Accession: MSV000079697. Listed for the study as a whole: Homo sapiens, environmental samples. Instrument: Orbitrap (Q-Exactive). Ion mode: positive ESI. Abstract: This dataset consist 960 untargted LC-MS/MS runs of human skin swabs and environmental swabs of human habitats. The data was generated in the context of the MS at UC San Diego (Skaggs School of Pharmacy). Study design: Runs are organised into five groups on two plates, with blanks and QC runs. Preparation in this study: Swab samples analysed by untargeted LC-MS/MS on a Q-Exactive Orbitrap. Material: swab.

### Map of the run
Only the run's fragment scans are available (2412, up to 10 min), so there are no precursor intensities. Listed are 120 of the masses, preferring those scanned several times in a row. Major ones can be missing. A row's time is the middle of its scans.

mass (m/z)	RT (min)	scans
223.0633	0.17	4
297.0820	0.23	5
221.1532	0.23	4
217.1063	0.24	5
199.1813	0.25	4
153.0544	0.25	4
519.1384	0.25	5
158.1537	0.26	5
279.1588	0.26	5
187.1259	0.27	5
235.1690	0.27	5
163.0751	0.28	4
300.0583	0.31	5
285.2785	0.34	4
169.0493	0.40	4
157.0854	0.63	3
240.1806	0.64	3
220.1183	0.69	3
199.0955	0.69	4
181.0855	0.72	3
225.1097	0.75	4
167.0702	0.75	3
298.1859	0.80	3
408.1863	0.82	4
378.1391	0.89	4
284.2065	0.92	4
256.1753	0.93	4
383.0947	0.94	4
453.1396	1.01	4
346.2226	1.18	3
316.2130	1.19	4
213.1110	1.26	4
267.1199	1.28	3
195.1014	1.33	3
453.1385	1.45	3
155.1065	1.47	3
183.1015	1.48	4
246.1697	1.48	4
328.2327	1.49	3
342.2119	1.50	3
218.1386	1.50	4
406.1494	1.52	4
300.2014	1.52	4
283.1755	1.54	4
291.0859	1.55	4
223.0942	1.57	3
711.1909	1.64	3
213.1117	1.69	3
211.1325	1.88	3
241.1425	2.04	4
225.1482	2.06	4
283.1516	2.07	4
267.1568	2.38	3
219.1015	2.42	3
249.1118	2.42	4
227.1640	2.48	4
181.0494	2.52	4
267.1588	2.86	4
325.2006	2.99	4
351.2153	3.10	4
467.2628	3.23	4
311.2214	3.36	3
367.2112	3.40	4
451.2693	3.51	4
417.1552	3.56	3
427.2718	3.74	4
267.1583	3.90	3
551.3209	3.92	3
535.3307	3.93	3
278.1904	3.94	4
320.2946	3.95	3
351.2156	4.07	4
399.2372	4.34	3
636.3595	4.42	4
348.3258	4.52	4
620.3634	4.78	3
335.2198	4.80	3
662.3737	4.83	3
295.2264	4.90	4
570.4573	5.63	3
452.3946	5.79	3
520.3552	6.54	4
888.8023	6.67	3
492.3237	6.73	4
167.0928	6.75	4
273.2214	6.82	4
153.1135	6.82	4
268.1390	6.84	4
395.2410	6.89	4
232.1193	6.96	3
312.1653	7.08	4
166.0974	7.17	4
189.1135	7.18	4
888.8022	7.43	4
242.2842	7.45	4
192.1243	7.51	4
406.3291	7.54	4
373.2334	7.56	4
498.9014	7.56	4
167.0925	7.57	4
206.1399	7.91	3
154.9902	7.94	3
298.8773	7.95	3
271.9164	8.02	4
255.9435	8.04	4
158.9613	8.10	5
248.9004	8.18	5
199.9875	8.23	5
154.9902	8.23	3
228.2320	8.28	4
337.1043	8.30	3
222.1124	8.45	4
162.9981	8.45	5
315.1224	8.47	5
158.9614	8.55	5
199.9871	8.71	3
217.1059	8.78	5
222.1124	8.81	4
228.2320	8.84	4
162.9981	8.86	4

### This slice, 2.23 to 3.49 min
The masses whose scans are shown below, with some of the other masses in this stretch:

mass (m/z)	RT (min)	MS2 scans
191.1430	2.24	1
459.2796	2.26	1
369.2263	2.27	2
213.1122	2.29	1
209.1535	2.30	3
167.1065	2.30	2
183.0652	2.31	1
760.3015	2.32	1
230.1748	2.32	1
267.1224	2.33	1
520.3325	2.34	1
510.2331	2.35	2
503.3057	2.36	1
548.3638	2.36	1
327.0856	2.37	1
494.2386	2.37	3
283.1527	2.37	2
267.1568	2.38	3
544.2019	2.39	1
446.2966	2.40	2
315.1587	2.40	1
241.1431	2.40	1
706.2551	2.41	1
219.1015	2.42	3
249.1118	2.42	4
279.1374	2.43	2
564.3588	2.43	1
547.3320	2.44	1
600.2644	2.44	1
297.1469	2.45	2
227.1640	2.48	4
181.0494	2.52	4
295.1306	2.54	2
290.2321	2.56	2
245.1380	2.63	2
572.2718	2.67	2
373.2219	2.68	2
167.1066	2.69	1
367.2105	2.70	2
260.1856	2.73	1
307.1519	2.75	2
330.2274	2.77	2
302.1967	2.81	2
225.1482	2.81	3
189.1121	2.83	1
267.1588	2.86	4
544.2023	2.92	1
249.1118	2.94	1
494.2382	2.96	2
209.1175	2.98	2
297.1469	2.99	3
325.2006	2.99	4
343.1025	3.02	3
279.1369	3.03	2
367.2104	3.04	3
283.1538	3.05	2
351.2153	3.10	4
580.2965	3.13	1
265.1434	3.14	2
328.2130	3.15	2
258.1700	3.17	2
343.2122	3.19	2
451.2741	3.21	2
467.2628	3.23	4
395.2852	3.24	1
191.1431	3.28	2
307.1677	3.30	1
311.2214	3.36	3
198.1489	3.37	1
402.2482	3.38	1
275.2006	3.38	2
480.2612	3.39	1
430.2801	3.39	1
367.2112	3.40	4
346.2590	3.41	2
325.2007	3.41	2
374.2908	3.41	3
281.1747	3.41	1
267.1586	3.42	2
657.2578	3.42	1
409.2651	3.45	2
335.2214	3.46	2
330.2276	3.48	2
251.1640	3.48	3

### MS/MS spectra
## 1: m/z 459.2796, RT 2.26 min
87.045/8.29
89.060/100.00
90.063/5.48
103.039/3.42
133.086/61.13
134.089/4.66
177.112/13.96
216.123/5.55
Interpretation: C20H42O11, seen as [M+H]+; assigned to decaethylene glycol, OCCOCCOCCOCCOCCOCCOCCOCCOCCOCCO.
Possible structures for C20H42O11 [M+H]+ (probability):
- 0.91 decaethylene glycol, OCCOCCOCCOCCOCCOCCOCCOCCOCCOCCO
- 0.09 something else
Peaks:
- 87.045 C4H7O2+
- 89.060 C4H9O2+
- 133.086 C6H13O3+
- 177.112 C8H17O4+

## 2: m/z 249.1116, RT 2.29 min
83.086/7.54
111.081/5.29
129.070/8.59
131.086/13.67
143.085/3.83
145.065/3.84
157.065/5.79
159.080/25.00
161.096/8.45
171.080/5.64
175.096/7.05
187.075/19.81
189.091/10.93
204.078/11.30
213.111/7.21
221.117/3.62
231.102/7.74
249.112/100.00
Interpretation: The ion is C14H17O4+.
Peaks:
- 83.086 C6H11+
- 111.081 C7H11O+
- 129.070 C10H9+
- 131.086 C10H11+
- 143.085 C11H11+
- 145.065 C10H9O+
- 157.065 C11H9O+
- 159.080 C11H11O+
- 161.096 C11H13O+
- 171.080 C12H11O+
- 187.075 C12H11O2+
- 189.091 C12H13O2+
- 204.078 C12H12O3+•
- 221.117 C13H17O3+
- 231.102 C14H15O3+
- 249.112 C14H17O4+ precursor

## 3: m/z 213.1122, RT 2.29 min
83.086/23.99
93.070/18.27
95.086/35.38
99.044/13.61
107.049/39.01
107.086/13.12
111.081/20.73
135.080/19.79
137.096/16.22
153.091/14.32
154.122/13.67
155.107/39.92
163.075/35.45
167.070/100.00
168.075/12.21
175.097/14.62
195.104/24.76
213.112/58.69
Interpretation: The ion is C11H17O4+.
Peaks:
- 83.086 C6H11+
- 93.070 C7H9+
- 95.086 C7H11+
- 99.044 C5H7O2+
- 107.049 C7H7O+
- 107.086 C8H11+
- 111.081 C7H11O+
- 137.096 C9H13O+
- 153.091 C9H13O2+
- 155.107 C9H15O2+
- 163.075 C10H11O2+
- 167.070 C9H11O3+
- 175.097 C8H15O4+
- 213.112 C11H17O4+ precursor

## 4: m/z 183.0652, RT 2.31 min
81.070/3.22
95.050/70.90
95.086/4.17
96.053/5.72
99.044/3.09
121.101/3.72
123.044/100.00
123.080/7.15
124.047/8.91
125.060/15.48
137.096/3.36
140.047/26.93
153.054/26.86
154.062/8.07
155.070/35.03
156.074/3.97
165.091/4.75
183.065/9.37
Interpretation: Likely formula C9H10O4 ([M+H]+, ion C9H11O4+).
Possible structures for C9H10O4 [M+H]+ (probability):
- 0.29 Syringaldehyde, COc1cc(C=O)cc(OC)c1O
- 0.03 5-hydroxy-2,4-dimethoxybenzaldehyde, COc1cc(OC)c(C=O)cc1O
- 0.03 4-hydroxy-2,5-dimethoxybenzaldehyde, COc1cc(C=O)c(OC)cc1O
- 0.65 something else
Peaks:
- 95.050 C6H7O+
- 95.086 C7H11+
- 123.044 C7H7O2+
- 125.060 C7H9O2+
- 140.047 C7H8O3+•
- 153.054 C8H9O3+
- 155.070 C8H11O3+
- 183.065 C9H11O4+ precursor

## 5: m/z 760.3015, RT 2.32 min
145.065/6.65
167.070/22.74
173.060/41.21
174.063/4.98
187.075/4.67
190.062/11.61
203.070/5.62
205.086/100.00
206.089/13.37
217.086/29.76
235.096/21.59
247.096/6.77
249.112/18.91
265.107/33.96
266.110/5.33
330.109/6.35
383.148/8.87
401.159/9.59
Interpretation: C34H46O18, seen as [M+NH4]+. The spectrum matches Eleutheroside E, COc1cc(C2OCC3C(c4cc(OC)c(OC5OC(CO)C(O)C(O)C5O)c(OC)c4)OCC23)cc(OC)c1OC1OC(CO)C(O)C(O)C1O (MSI level 2). No standard was run, so an isomer is possible.
Peaks:
- 145.065 C10H9O+
- 167.070 C9H11O3+
- 173.060 C11H9O2+
- 187.075 C12H11O2+
- 190.062 C11H10O3+•
- 203.070 C12H11O3+
- 205.086 C12H13O3+
- 217.086 C13H13O3+
- 235.096 C13H15O4+
- 247.096 C14H15O4+
- 265.107 C14H17O5+
- 383.148 C22H23O6+
- 401.159 C22H25O7+

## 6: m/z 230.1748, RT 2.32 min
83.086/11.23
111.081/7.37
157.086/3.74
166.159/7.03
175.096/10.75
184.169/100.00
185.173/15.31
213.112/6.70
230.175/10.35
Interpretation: Likely formula C12H23NO3 ([M+H]+, ion C12H24NO3+). Likely class: Carboxylic acids and derivatives.
Peaks:
- 83.086 C6H11+
- 111.081 C7H11O+
- 166.159 C11H20N+
- 184.169 C11H22NO+
- 230.175 C12H24NO3+ precursor

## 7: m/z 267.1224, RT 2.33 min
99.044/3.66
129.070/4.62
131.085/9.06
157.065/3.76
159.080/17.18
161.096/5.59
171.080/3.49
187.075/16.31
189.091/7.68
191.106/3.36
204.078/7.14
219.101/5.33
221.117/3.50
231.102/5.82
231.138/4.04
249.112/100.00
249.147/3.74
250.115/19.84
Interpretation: Likely formula C14H18O5 ([M+H]+, ion C14H19O5+).
Peaks:
- 129.070 C10H9+
- 131.085 C10H11+
- 159.080 C11H11O+
- 161.096 C11H13O+
- 187.075 C12H11O2+
- 189.091 C12H13O2+
- 219.101 C13H15O3+
- 231.102 C14H15O3+
- 249.112 C14H17O4+

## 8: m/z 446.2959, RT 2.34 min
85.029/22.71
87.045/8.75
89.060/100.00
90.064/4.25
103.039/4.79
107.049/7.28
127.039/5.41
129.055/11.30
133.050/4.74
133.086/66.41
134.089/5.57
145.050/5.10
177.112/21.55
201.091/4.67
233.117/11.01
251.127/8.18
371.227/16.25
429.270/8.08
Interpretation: Likely formula C19H40O10 ([M+NH4]+, ion C19H44NO10+). Likely class: Organooxygen compounds.
Possible structures for C19H40O10 [M+NH4]+ (probability):
- 0.27 CC(O)COCCOCCOCCOCCOCCOCCOCCOCCO
- 0.09 CC(CO)OCCOCCOCCOCCOCCOCCOCCOCCO (in silico)
- 0.07 nonaethylene glycol monomethyl ether, COCCOCCOCCOCCOCCOCCOCCOCCOCCO
- 0.04 OCCCOCCOCCOCCOCCOCCOCCOCCOCCO (in silico)
- 0.53 something else
Peaks:
- 85.029 C4H5O2+
- 87.045 C4H7O2+
- 89.060 C4H9O2+
- 103.039 C4H7O3+
- 107.049 C7H7O+
- 127.039 C6H7O3+
- 129.055 C6H9O3+
- 133.050 C5H9O4+
- 133.086 C6H13O3+
- 145.050 C6H9O4+
- 177.112 C8H17O4+
- 201.091 C13H13O2+
- 233.117 C14H17O3+
- 371.227 C16H35O9+
- 429.270 C19H41O10+

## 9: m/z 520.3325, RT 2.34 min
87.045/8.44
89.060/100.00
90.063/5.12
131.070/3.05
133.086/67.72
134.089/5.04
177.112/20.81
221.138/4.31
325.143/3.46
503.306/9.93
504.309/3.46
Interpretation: [M+NH4]+, C22H46O12, OCCOCCOCCOCCOCCOCCOCCOCCOCCOCCOCCO, undecaethylene glycol [level 2] No standard was run, so an isomer is possible.
Peaks:
- 87.045 C4H7O2+
- 89.060 C4H9O2+
- 131.070 C6H11O3+
- 133.086 C6H13O3+
- 177.112 C8H17O4+
- 221.138 C10H21O5+
- 503.306 C22H47O12+

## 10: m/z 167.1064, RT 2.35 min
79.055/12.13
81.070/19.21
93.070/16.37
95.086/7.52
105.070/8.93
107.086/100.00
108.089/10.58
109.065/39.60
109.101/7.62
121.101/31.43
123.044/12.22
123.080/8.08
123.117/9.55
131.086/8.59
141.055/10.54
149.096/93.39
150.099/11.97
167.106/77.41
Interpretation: The ion is C10H15O2+.
Peaks:
- 79.055 C6H7+
- 81.070 C6H9+
- 93.070 C7H9+
- 95.086 C7H11+
- 105.070 C8H9+
- 107.086 C8H11+
- 109.065 C7H9O+
- 109.101 C8H13+
- 121.101 C9H13+
- 123.044 C7H7O2+
- 123.117 C9H15+
- 131.086 C10H11+
- 149.096 C10H13O+
- 167.106 C10H15O2+ precursor

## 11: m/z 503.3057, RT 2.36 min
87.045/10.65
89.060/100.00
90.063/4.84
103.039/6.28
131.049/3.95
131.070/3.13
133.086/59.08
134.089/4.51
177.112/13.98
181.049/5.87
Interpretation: Comes out with scan 9, and together they fit one molecule, C22H46O12, as [M+NH4]+ there and [M+H]+ here. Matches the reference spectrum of undecaethylene glycol. Formula C22H46O12, ion [M+H]+, structure OCCOCCOCCOCCOCCOCCOCCOCCOCCOCCOCCO.
Peaks:
- 87.045 C4H7O2+
- 89.060 C4H9O2+
- 131.070 C6H11O3+
- 133.086 C6H13O3+
- 177.112 C8H17O4+

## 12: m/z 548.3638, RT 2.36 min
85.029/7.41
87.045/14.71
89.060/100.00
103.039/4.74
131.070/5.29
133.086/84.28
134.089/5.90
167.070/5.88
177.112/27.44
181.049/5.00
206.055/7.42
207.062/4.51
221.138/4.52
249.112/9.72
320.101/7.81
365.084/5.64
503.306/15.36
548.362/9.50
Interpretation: Likely formula C24H50O12 ([M+NH4]+, ion C24H54NO12+). Likely class: Organooxygen compounds.
Possible structures for C24H50O12 [M+NH4]+ (probability):
- 0.13 CCOCCOCCOCCOCCOCCOCCOCCOCCOCCOCCOCCO (in silico)
- 0.87 something else
Peaks:
- 85.029 C4H5O2+
- 87.045 C4H7O2+
- 89.060 C4H9O2+
- 103.039 C4H7O3+
- 131.070 C6H11O3+
- 133.086 C6H13O3+
- 167.070 C9H11O3+
- 177.112 C8H17O4+
- 181.049 C9H9O4+
- 221.138 C10H21O5+
- 249.112 C14H17O4+
- 503.306 C22H47O12+
- 548.362 C24H54NO12+ precursor

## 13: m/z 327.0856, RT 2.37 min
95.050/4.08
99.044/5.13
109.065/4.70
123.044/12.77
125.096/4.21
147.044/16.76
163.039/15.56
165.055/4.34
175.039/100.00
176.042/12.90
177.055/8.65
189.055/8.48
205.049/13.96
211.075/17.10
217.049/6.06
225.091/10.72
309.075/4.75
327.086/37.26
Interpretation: The ion is C18H15O6+.
Peaks:
- 95.050 C6H7O+
- 99.044 C5H7O2+
- 109.065 C7H9O+
- 123.044 C7H7O2+
- 147.044 C9H7O2+
- 163.039 C9H7O3+
- 165.055 C9H9O3+
- 175.039 C10H7O3+
- 177.055 C10H9O3+
- 189.055 C11H9O3+
- 205.049 C11H9O4+
- 211.075 C14H11O2+
- 217.049 C12H9O4+
- 225.091 C15H13O2+
- 309.075 C18H13O5+
- 327.086 C18H15O6+ precursor

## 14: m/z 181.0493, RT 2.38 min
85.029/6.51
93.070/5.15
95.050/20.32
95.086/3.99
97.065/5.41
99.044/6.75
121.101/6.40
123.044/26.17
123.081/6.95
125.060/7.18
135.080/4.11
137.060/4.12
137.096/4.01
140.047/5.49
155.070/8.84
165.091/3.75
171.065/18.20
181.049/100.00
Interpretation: The ion is C9H9O4+. May be an in-source fragment.
Peaks:
- 85.029 C4H5O2+
- 93.070 C7H9+
- 95.050 C6H7O+
- 97.065 C6H9O+
- 99.044 C5H7O2+
- 123.044 C7H7O2+
- 125.060 C7H9O2+
- 137.060 C8H9O2+
- 140.047 C7H8O3+•
- 181.049 C9H9O4+ precursor

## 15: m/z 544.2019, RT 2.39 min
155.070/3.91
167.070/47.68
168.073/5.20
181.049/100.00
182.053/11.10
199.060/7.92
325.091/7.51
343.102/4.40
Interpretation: Likely formula C24H30O13 ([M+NH4]+, ion C24H34NO13+).
Possible structures for C24H30O13 [M+NH4]+ (probability):
- 0.18 COc1cc(C(=O)OCC2OC(Oc3c(OC)cc(CO)cc3OC)C(O)C(O)C2O)cc(OC)c1O (in silico)
- 0.03 COc1cc(COC2OC(COC(=O)c3cc(OC)c(O)c(OC)c3)C(O)C(O)C2O)cc(OC)c1O (in silico)
- 0.79 something else
Peaks:
- 167.070 C9H11O3+
- 181.049 C9H9O4+
- 199.060 C9H11O5+
- 325.091 C15H17O8+
- 343.102 C15H19O9+

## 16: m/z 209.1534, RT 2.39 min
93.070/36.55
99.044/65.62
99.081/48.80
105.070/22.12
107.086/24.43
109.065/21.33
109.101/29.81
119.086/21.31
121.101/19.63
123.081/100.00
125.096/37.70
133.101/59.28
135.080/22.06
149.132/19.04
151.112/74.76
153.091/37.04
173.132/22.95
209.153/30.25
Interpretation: The ion is C13H21O2+.
Peaks:
- 93.070 C7H9+
- 99.044 C5H7O2+
- 99.081 C6H11O+
- 105.070 C8H9+
- 107.086 C8H11+
- 109.065 C7H9O+
- 109.101 C8H13+
- 119.086 C9H11+
- 121.101 C9H13+
- 133.101 C10H13+
- 149.132 C11H17+
- 151.112 C10H15O+
- 153.091 C9H13O2+
- 173.132 C13H17+
- 209.153 C13H21O2+ precursor

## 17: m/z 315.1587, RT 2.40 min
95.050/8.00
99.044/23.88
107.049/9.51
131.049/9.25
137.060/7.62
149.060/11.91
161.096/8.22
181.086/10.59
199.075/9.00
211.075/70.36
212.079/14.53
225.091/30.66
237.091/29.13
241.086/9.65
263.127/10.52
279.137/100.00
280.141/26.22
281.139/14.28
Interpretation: The ion is C19H23O4+.
Peaks:
- 95.050 C6H7O+
- 99.044 C5H7O2+
- 107.049 C7H7O+
- 131.049 C9H7O+
- 137.060 C8H9O2+
- 149.060 C9H9O2+
- 161.096 C11H13O+
- 181.086 C10H13O3+
- 199.075 C13H11O2+
- 211.075 C14H11O2+
- 225.091 C15H13O2+
- 237.091 C16H13O2+
- 241.086 C15H13O3+
- 263.127 C15H19O4+
- 279.137 C19H19O2+

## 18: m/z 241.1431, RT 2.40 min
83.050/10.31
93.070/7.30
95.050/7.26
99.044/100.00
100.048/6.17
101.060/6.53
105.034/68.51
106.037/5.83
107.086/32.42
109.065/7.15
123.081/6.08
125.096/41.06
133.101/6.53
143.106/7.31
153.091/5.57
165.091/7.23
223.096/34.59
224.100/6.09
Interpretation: Likely formula C13H20O4 ([M+H]+, ion C13H21O4+).
Peaks:
- 83.050 C5H7O+
- 93.070 C7H9+
- 95.050 C6H7O+
- 99.044 C5H7O2+
- 101.060 C5H9O2+
- 105.034 C7H5O+
- 107.086 C8H11+
- 109.065 C7H9O+
- 133.101 C10H13+
- 143.106 C8H15O2+
- 153.091 C9H13O2+
- 165.091 C10H13O2+

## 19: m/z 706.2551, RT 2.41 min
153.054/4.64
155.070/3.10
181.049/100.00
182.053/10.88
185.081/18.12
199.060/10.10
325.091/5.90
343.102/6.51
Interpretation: Likely formula C30H40O18 ([M+NH4]+, ion C30H44NO18+). Likely class: Tannins.
Peaks:
- 153.054 C8H9O3+
- 181.049 C9H9O4+
- 185.081 C9H13O4+
- 199.060 C9H11O5+
- 325.091 C15H17O8+
- 343.102 C15H19O9+

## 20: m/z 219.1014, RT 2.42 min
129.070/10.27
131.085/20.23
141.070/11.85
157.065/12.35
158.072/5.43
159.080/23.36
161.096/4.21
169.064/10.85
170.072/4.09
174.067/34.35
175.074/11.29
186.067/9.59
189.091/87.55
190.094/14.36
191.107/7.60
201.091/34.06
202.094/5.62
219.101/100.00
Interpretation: The ion is C13H15O3+.
Peaks:
- 129.070 C10H9+
- 131.085 C10H11+
- 141.070 C11H9+
- 157.065 C11H9O+
- 159.080 C11H11O+
- 161.096 C11H13O+
- 169.064 C12H9O+
- 174.067 C11H10O2+•
- 186.067 C12H10O2+•
- 189.091 C12H13O2+
- 191.107 C12H15O2+
- 201.091 C13H13O2+
- 219.101 C13H15O3+ precursor

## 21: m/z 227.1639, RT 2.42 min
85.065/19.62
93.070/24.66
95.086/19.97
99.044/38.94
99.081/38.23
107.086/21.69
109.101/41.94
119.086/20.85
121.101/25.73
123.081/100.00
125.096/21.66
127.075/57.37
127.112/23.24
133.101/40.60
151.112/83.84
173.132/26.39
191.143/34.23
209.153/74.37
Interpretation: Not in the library, but it fragments like 7-methylidene-10-oxo-4-propan-2-ylundec-5-enoic acid (C=C(C=CC(CCC(=O)O)C(C)C)CCC(C)=O) offset by -26.0157 = -C2H2. So [M+H]+ of C13H22O3. The formula is firmer than the structure.
Peaks:
- 85.065 C5H9O+
- 93.070 C7H9+
- 95.086 C7H11+
- 99.044 C5H7O2+
- 107.086 C8H11+
- 109.101 C8H13+
- 119.086 C9H11+
- 121.101 C9H13+
- 127.075 C7H11O2+
- 127.112 C8H15O+
- 133.101 C10H13+
- 151.112 C10H15O+
- 173.132 C13H17+
- 191.143 C13H19O+
- 209.153 C13H21O2+

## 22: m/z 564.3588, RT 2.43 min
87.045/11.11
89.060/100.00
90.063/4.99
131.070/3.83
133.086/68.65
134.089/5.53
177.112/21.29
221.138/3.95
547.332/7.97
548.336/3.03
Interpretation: dodecaethylene glycol, C24H50O13, [M+NH4]+, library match (level 2). SMILES OCCOCCOCCOCCOCCOCCOCCOCCOCCOCCOCCOCCO No standard was run, so an isomer is possible.
Peaks:
- 87.045 C4H7O2+
- 89.060 C4H9O2+
- 131.070 C6H11O3+
- 133.086 C6H13O3+
- 177.112 C8H17O4+
- 221.138 C10H21O5+
- 547.332 C24H51O13+

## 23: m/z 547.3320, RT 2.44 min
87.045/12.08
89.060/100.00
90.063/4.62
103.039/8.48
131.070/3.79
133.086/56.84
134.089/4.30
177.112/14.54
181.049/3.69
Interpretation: Comes out with scan 22, and the two masses fit one molecule, C24H50O13, as [M+NH4]+ there and [M+H]+ here. Likely dodecaethylene glycol, OCCOCCOCCOCCOCCOCCOCCOCCOCCOCCOCCOCCO (C24H50O13, [M+H]+). Likely class: Organooxygen compounds.
Possible structures for C24H50O13 [M+H]+ (probability):
- 0.83 dodecaethylene glycol, OCCOCCOCCOCCOCCOCCOCCOCCOCCOCCOCCOCCO
- 0.17 something else
Peaks:
- 87.045 C4H7O2+
- 89.060 C4H9O2+
- 103.039 C4H7O3+
- 133.086 C6H13O3+
- 177.112 C8H17O4+

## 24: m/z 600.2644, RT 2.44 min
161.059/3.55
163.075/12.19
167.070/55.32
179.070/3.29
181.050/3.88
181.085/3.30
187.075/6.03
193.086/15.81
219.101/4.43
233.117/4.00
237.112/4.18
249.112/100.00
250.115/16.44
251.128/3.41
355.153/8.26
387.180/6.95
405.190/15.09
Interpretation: C28H38O13, [M+NH4]+: Lyoniresinol 9'-glucoside or an isomer (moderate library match). COc1cc(C2c3c(cc(OC)c(O)c3OC)CC(CO)C2COC2OC(CO)C(O)C(O)C2O)cc(OC)c1O.
Peaks:
- 161.059 C10H9O2+
- 167.070 C9H11O3+
- 181.085 C10H13O3+
- 187.075 C12H11O2+
- 219.101 C13H15O3+
- 233.117 C14H17O3+
- 237.112 C13H17O4+
- 249.112 C14H17O4+
- 251.128 C14H19O4+

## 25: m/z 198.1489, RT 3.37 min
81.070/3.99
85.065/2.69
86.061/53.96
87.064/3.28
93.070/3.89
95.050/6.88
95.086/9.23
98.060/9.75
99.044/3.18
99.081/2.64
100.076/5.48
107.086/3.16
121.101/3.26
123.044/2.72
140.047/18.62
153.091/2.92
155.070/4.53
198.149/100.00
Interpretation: The ion is C11H20NO2+.
Peaks:
- 81.070 C6H9+
- 85.065 C5H9O+
- 86.061 C4H8NO+
- 93.070 C7H9+
- 95.050 C6H7O+
- 95.086 C7H11+
- 98.060 C5H8NO+
- 99.044 C5H7O2+
- 99.081 C6H11O+
- 100.076 C5H10NO+
- 107.086 C8H11+
- 121.101 C9H13+
- 153.091 C9H13O2+
- 198.149 C11H20NO2+ precursor

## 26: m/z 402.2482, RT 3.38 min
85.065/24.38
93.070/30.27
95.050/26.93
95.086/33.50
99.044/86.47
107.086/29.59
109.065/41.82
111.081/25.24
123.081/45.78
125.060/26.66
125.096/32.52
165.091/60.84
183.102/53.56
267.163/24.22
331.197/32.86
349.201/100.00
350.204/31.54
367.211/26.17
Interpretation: Likely formula C20H32O7 ([M+NH4]+, ion C20H36NO7+).
Peaks:
- 85.065 C5H9O+
- 93.070 C7H9+
- 95.050 C6H7O+
- 95.086 C7H11+
- 99.044 C5H7O2+
- 107.086 C8H11+
- 109.065 C7H9O+
- 111.081 C7H11O+
- 125.060 C7H9O2+
- 165.091 C10H13O2+
- 183.102 C10H15O3+
- 349.201 C20H29O5+
- 367.211 C20H31O6+

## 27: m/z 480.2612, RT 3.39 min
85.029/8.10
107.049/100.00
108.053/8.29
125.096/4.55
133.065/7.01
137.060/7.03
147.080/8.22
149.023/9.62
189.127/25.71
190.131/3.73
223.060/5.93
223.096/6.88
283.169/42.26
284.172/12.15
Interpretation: [M+NH4]+ of C25H34O8. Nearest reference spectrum 2-[1,7-bis(4-hydroxyphenyl)heptan-3-yloxy]-6-(hydroxymethyl)oxane-3,4,5-triol, c1(CCCCC(CCc2ccc(O)cc2)OC2OC(CO)C(O)C(O)C2O)ccc(O)cc1; the fit is partial, so an isomer is as likely.
Peaks:
- 85.029 C4H5O2+
- 107.049 C7H7O+
- 133.065 C9H9O+
- 147.080 C10H11O+
- 189.127 C13H17O+
- 283.169 C19H23O2+

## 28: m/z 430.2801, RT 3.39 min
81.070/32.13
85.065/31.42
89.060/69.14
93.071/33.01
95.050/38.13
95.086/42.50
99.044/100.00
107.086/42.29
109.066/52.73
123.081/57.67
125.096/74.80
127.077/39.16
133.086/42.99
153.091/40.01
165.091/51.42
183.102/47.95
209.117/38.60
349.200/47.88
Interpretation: The ion is C22H40NO7+.
Peaks:
- 81.070 C6H9+
- 85.065 C5H9O+
- 89.060 C4H9O2+
- 95.050 C6H7O+
- 95.086 C7H11+
- 99.044 C5H7O2+
- 107.086 C8H11+
- 133.086 C6H13O3+
- 153.091 C9H13O2+
- 165.091 C10H13O2+
- 183.102 C10H15O3+
- 209.117 C12H17O3+
- 349.200 C20H29O5+

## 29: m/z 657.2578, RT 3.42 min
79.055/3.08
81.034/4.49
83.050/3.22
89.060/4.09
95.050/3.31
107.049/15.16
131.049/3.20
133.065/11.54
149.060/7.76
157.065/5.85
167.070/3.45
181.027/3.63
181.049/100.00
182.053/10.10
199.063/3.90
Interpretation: The ion is C34H41O13+.
Peaks:
- 81.034 C5H5O+
- 89.060 C4H9O2+
- 107.049 C7H7O+
- 133.065 C9H9O+
- 149.060 C9H9O2+
- 157.065 C11H9O+
- 181.049 C9H9O4+

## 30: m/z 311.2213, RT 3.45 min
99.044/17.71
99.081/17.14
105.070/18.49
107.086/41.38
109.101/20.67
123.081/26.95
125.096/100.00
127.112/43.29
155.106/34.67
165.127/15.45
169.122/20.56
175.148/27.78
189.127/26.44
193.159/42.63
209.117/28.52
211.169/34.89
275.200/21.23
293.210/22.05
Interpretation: The ion is C18H31O4+.
Peaks:
- 99.044 C5H7O2+
- 99.081 C6H11O+
- 105.070 C8H9+
- 107.086 C8H11+
- 109.101 C8H13+
- 127.112 C8H15O+
- 155.106 C9H15O2+
- 165.127 C11H17O+
- 169.122 C10H17O2+
- 175.148 C13H19+
- 193.159 C13H21O+
- 209.117 C12H17O3+
- 211.169 C13H23O2+
- 275.200 C18H27O2+
- 293.210 C18H29O3+

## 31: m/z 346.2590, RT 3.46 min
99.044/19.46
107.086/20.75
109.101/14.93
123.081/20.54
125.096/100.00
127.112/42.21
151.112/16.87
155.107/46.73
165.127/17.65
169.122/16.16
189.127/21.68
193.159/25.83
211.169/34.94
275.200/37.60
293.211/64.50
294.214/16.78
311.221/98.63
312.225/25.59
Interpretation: Likely formula C18H32O5 ([M+NH4]+, ion C18H36NO5+).
Peaks:
- 99.044 C5H7O2+
- 107.086 C8H11+
- 109.101 C8H13+
- 127.112 C8H15O+
- 151.112 C10H15O+
- 155.107 C9H15O2+
- 165.127 C11H17O+
- 169.122 C10H17O2+
- 189.127 C13H17O+
- 211.169 C13H23O2+
- 275.200 C18H27O2+
- 293.211 C18H29O3+
- 311.221 C18H31O4+

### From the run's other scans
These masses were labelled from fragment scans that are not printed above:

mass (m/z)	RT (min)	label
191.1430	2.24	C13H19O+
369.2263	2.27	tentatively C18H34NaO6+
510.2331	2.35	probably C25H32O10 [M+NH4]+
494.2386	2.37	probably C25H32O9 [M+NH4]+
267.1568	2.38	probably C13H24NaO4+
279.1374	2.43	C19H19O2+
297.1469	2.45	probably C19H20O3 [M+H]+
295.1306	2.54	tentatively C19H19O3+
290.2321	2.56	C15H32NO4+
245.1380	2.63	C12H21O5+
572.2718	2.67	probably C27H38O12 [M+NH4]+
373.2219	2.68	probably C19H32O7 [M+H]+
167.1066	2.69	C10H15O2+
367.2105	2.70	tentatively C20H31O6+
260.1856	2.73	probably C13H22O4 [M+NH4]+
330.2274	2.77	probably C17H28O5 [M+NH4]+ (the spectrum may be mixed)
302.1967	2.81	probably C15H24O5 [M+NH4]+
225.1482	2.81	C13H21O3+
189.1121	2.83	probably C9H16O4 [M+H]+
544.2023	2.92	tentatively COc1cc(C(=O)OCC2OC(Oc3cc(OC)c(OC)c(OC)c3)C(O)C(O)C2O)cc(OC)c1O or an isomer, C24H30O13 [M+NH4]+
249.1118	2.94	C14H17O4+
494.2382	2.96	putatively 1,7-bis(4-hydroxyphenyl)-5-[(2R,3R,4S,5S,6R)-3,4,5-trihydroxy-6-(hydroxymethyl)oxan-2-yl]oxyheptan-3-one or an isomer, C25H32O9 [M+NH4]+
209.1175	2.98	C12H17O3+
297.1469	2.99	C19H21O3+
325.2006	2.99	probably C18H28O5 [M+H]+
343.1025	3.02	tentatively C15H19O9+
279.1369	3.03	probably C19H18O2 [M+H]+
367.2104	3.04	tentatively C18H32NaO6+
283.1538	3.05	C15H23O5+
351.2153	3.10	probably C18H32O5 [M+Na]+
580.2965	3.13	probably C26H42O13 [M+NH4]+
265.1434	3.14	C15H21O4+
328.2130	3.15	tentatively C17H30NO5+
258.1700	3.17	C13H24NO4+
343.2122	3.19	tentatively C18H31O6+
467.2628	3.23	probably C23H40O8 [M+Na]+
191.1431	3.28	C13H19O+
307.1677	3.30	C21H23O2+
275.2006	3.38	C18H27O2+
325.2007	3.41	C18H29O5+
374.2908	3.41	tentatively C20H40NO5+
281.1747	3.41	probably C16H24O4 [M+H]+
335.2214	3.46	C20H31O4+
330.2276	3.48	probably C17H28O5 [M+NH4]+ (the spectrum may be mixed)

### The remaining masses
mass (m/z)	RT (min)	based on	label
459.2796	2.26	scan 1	decaethylene glycol, C20H42O11 [M+H]+, usually a lab contaminant
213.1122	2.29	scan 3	C11H17O4+
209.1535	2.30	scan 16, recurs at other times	C13H21O2+ (perhaps background, or a peak's tail)
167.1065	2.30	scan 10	C10H15O2+
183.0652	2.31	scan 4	probably C9H10O4 [M+H]+
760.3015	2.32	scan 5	putatively Eleutheroside E or an isomer, C34H46O18 [M+NH4]+
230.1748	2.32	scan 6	probably C12H23NO3 [M+H]+
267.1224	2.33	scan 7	probably C14H18O5 [M+H]+
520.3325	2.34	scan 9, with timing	probably [M+NH4]+ of the molecule that gives 503.3057 (putatively undecaethylene glycol), usually a lab contaminant
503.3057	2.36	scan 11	putatively undecaethylene glycol, C22H46O12 [M+H]+, usually a lab contaminant
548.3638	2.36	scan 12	probably C24H50O12 [M+NH4]+, in a PEG-type series, so probably a contaminant
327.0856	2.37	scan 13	C18H15O6+
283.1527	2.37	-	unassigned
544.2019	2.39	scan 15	probably C24H30O13 [M+NH4]+
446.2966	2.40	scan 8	probably C19H40O10 [M+NH4]+, in a PEG-type series, so probably a contaminant
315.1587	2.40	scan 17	C19H23O4+
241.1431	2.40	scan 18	probably C13H20O4 [M+H]+
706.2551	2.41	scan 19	probably C30H40O18 [M+NH4]+
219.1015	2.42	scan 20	C13H15O3+
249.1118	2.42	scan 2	C14H17O4+
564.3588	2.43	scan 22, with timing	probably [M+NH4]+ of the molecule that gives 547.3320 (likely dodecaethylene glycol), usually a lab contaminant
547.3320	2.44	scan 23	likely dodecaethylene glycol, C24H50O13 [M+H]+, usually a lab contaminant
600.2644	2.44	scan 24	tentatively Lyoniresinol 9'-glucoside or an isomer, C28H38O13 [M+NH4]+
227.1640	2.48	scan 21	probably C13H22O3 [M+H]+
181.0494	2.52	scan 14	C9H9O4+
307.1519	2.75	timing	probably [M+Na]+ of the molecule that gives 302.1967 (C15H24O5)
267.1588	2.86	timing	probably [M+H-H2O]+ of the molecule that gives 302.1967 (C15H24O5)
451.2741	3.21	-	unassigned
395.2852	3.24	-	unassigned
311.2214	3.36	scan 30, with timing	probably [M+H-H2O]+ of the molecule that gives 346.2590 (C18H32O5)
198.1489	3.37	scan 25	C11H20NO2+
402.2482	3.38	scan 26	probably C20H32O7 [M+NH4]+
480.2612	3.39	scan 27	tentatively 2-[1,7-bis(4-hydroxyphenyl)heptan-3-yloxy]-6-(hydroxymethyl)oxane-3,4,5-triol or an isomer, C25H34O8 [M+NH4]+
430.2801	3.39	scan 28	C22H40NO7+
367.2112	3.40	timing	probably [M+H-H2O]+ of the molecule that gives 402.2482 (C20H32O7)
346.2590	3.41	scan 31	probably C18H32O5 [M+NH4]+
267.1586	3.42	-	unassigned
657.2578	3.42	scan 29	C34H41O13+
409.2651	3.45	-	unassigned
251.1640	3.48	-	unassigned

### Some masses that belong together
- At 2.36 min, 2 masses probably come from one molecule, putatively undecaethylene glycol (C22H46O12), usually a lab contaminant: 503.3057 [M+H]+ and 520.3325 [M+NH4]+.
- At 2.44 min, 2 masses probably come from one molecule, likely dodecaethylene glycol (C24H50O13), usually a lab contaminant: 547.3320 [M+H]+ and 564.3588 [M+NH4]+.
- At 2.81 min, 3 masses probably come from one molecule, C15H24O5: 302.1967 [M+NH4]+, 307.1519 [M+Na]+ and 267.1588 [M+H-H2O]+.
- At 3.38 min, 2 masses probably come from one molecule, C20H32O7: 402.2482 [M+NH4]+ and 367.2112 [M+H-H2O]+.
- At 3.41 min, 2 masses probably come from one molecule, C18H32O5: 346.2590 [M+NH4]+ and 311.2214 [M+H-H2O]+.